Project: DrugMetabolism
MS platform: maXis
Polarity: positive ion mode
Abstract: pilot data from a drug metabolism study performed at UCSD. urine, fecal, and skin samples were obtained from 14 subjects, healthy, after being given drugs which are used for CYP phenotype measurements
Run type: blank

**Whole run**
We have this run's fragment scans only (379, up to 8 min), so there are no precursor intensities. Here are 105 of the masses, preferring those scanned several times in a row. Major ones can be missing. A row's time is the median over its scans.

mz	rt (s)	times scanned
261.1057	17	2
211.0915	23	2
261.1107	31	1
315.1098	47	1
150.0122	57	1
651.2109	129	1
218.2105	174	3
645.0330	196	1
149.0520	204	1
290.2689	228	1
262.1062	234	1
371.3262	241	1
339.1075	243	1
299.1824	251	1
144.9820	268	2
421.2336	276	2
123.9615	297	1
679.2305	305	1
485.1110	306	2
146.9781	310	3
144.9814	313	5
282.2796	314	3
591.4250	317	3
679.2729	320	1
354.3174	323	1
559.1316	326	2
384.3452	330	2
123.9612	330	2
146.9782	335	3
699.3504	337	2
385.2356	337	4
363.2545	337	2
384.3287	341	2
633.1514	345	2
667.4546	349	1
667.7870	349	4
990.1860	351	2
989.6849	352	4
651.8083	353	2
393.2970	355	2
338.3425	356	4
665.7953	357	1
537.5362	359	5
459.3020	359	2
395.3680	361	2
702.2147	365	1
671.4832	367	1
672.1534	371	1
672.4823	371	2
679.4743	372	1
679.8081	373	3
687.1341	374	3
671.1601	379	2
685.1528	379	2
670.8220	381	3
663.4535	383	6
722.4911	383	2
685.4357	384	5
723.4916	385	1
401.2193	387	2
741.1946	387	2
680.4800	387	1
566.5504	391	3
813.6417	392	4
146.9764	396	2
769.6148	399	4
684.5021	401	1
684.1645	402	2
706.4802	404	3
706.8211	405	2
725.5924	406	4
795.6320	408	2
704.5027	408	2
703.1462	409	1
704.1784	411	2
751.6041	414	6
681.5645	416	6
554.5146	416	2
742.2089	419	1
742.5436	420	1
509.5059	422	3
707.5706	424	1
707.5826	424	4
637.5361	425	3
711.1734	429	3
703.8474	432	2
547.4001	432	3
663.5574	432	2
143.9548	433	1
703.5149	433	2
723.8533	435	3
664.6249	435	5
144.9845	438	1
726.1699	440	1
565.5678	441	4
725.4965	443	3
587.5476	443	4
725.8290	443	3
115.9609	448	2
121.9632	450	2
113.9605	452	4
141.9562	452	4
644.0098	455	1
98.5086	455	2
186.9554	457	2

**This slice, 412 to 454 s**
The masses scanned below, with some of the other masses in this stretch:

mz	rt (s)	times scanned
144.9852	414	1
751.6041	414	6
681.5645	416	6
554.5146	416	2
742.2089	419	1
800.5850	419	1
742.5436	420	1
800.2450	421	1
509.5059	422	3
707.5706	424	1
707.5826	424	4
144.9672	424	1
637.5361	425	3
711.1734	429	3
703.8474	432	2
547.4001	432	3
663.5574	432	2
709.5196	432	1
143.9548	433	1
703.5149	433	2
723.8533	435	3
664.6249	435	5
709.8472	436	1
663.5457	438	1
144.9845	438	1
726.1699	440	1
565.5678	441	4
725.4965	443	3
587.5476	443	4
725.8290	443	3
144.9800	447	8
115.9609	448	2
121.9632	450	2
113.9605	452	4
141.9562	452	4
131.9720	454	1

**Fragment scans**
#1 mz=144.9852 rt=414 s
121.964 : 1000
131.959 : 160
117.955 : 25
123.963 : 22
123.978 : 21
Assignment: Reads as inorganic or metal-containing ion. A better scan would help confirm this.

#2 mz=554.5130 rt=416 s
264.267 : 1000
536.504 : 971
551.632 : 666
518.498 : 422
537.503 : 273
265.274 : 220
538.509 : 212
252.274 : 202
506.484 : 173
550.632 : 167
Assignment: Ion C34H68NO4+, likely [M+H]+ of C34H67NO4; structure open. A better scan would help confirm this.
Assigned peaks: 264.267 C18H34N+; 536.504 C34H66NO3+ (H2O lost)

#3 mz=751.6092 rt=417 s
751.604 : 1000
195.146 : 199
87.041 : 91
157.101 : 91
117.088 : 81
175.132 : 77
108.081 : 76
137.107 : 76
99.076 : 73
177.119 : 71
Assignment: Low-mass fragments fit 137.107 C8H13N2+, 108.081 C7H10N+. No confident formula. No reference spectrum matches.

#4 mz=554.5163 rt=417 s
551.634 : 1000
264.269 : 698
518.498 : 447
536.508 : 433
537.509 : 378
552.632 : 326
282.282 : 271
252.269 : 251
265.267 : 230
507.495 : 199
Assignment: Ion formula probably C34H68NO4+.

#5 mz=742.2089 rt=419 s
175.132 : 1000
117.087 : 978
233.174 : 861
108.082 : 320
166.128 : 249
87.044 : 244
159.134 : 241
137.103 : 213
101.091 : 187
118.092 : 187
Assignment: Low-mass fragments fit 108.082 C7H10N+, 87.044 C4H7O2+. No confident formula. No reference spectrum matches.

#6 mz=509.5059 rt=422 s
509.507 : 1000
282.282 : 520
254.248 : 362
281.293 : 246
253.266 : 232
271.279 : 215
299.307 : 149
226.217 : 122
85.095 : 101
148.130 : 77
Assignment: Composition C32H65N2O2+; not identified further. A better scan would help confirm this.

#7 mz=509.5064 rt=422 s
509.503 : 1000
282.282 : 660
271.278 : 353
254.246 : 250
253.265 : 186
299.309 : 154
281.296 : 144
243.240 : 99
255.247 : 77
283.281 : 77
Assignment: Composition C32H65N2O2+; not identified further. A better scan would help confirm this.

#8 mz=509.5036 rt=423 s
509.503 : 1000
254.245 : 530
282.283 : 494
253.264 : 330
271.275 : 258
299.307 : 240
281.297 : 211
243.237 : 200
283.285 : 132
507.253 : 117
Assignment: Likely N-[2-(tetradecanoylamino)ethyl]hexadecanamide, CCCCCCCCCCCCCCCC(=O)NCCNC(=O)CCCCCCCCCCCCC or a close isomer (C32H64N2O2, [M+H]+). Class: Fatty Acyls. A better scan would help confirm this.
Assigned peaks: 253.264 C16H33N2+; 254.245 C16H32NO+; 271.275 C16H35N2O+; 281.297 C18H37N2+; 299.307 C18H39N2O+; 509.503 C32H65N2O2+ precursor

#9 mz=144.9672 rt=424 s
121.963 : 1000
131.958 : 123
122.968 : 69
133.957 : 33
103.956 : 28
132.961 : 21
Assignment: Reads as inorganic or metal-containing ion.

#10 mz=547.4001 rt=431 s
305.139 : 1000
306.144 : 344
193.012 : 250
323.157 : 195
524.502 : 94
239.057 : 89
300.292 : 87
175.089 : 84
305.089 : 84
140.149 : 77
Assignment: Ion C33H55O6+, likely [M+H]+ of C33H54O6; structure open. Class: Benzene and substituted derivatives.
Assigned peaks: 193.012 C9H5O5+; 305.139 C17H21O5+
Possible structures for C33H54O6 [M+H]+ (probability): Tris(2-ethylhexyl)trimellitate, CCCCC(CC)COC(=O)c1ccc(C(=O)OCC(CC)CCCC)c(C(=O)OCC(CC)CCCC)c1 0.44; trioctyl benzene-1,2,4-tricarboxylate, CCCCCCCCOC(=O)c1ccc(C(=O)OCCCCCCCC)c(C(=O)OCCCCCCCC)c1 0.18; CCCCCC(C)COC(=O)c1ccc(C(=O)OCCC(C)CCCC)c(C(=O)OCCCCC(C)CC)c1 0.03; not listed 0.35

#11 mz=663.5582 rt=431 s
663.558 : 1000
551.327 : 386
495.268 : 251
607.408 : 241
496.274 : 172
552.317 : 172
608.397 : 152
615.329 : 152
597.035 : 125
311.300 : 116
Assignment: No confident formula. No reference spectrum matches.

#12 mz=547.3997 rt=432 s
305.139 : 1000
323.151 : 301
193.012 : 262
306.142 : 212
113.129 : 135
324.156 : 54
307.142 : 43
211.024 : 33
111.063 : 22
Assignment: Tentatively Tris(2-ethylhexyl)trimellitate, CCCCC(CC)COC(=O)c1ccc(C(=O)OCC(CC)CCCC)c(C(=O)OCC(CC)CCCC)c1 or a related isomer (C33H54O6, [M+H]+). Class: Benzene and substituted derivatives.
Assigned peaks: 193.012 C9H5O5+; 305.139 C17H21O5+; 323.151 C17H23O6+

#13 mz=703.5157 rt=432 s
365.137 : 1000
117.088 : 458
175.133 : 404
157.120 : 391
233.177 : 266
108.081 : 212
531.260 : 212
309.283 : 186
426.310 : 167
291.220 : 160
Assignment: Low-mass fragments fit 108.081 C7H10N+. No confident formula. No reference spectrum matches.

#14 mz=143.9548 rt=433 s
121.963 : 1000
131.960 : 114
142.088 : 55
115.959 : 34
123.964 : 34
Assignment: Reads as inorganic or metal-containing ion.

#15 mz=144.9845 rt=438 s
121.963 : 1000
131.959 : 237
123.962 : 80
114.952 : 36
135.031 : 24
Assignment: Ion formula probably C5H2N2NaS+. A better scan would help confirm this. Much of the strong signal is not assigned to this ion.

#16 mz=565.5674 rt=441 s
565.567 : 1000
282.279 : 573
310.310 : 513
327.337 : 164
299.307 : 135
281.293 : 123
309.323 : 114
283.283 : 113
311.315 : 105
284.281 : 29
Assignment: Likely N-[2-(hexadecanoylamino)ethyl]octadecanamide, CCCCCCCCCCCCCCCCCC(=O)NCCNC(=O)CCCCCCCCCCCCCCC or a close isomer (C36H72N2O2, [M+H]+).
Assigned peaks: 281.293 C18H37N2+; 282.279 C18H36NO+; 299.307 C18H39N2O+; 309.323 C20H41N2+; 310.310 C20H40NO+; 327.337 C20H43N2O+; 565.567 C36H73N2O2+ precursor

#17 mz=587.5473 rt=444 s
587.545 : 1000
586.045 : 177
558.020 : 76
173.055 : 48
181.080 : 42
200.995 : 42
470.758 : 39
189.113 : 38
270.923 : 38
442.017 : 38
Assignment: Comes out with scan 16, and together they fit one molecule, C36H72N2O2, as [M+H]+ there and [M+Na]+ here. That would make the ion C36H72N2NaO2+.

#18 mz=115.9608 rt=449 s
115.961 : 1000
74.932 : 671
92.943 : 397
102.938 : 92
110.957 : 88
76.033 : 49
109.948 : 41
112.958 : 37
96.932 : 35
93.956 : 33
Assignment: Reads as inorganic or metal-containing ion.

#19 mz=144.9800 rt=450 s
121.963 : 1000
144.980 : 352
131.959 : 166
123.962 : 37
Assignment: Reads as inorganic or metal-containing ion. A better scan would help confirm this.

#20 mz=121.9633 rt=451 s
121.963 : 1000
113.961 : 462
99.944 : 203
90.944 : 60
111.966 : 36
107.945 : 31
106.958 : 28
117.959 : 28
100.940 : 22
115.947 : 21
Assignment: Reads as inorganic or metal-containing ion.

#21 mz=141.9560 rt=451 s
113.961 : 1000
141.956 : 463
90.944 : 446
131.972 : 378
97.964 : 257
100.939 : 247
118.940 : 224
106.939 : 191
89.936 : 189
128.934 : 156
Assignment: Reads as inorganic or metal-containing ion.

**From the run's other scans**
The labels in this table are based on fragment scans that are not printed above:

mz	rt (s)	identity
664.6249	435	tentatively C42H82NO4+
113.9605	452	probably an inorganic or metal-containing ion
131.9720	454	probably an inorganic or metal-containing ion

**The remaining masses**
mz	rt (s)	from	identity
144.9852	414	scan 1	probably an inorganic or metal-containing ion
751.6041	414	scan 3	unknown
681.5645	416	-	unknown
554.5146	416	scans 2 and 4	probably C34H67NO4 [M+H]+
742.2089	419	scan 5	unknown
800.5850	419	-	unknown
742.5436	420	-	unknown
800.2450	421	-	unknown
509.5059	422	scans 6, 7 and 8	likely N-[2-(tetradecanoylamino)ethyl]hexadecanamide or an isomer, C32H64N2O2 [M+H]+, usually a lab contaminant
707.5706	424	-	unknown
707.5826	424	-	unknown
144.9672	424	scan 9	probably an inorganic or metal-containing ion
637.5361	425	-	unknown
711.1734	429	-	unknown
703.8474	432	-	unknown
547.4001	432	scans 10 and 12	tentatively Tris(2-ethylhexyl)trimellitate or an isomer, C33H54O6 [M+H]+, usually a lab contaminant
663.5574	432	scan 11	unknown
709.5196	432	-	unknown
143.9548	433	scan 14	probably an inorganic or metal-containing ion
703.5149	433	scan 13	unknown
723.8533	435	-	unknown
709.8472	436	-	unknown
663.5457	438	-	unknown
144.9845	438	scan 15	tentatively C5H2N2NaS+ (the spectrum may be mixed)
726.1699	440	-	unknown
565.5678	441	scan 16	likely N-[2-(hexadecanoylamino)ethyl]octadecanamide or an isomer, C36H72N2O2 [M+H]+, usually a lab contaminant
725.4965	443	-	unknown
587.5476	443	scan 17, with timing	probably [M+Na]+ of the molecule that gives 565.5678 (likely N-[2-(hexadecanoylamino)ethyl]octadecanamide or an isomer), usually a lab contaminant
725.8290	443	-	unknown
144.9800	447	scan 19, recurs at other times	probably an inorganic or metal-containing ion (perhaps background, or a peak's tail)
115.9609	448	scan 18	probably an inorganic or metal-containing ion
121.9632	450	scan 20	probably an inorganic or metal-containing ion
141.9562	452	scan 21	probably an inorganic or metal-containing ion

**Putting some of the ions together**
- At 441 s, 2 masses probably come from one molecule, likely N-[2-(hexadecanoylamino)ethyl]octadecanamide or an isomer (C36H72N2O2), usually a lab contaminant: 565.5678 [M+H]+ and 587.5476 [M+Na]+.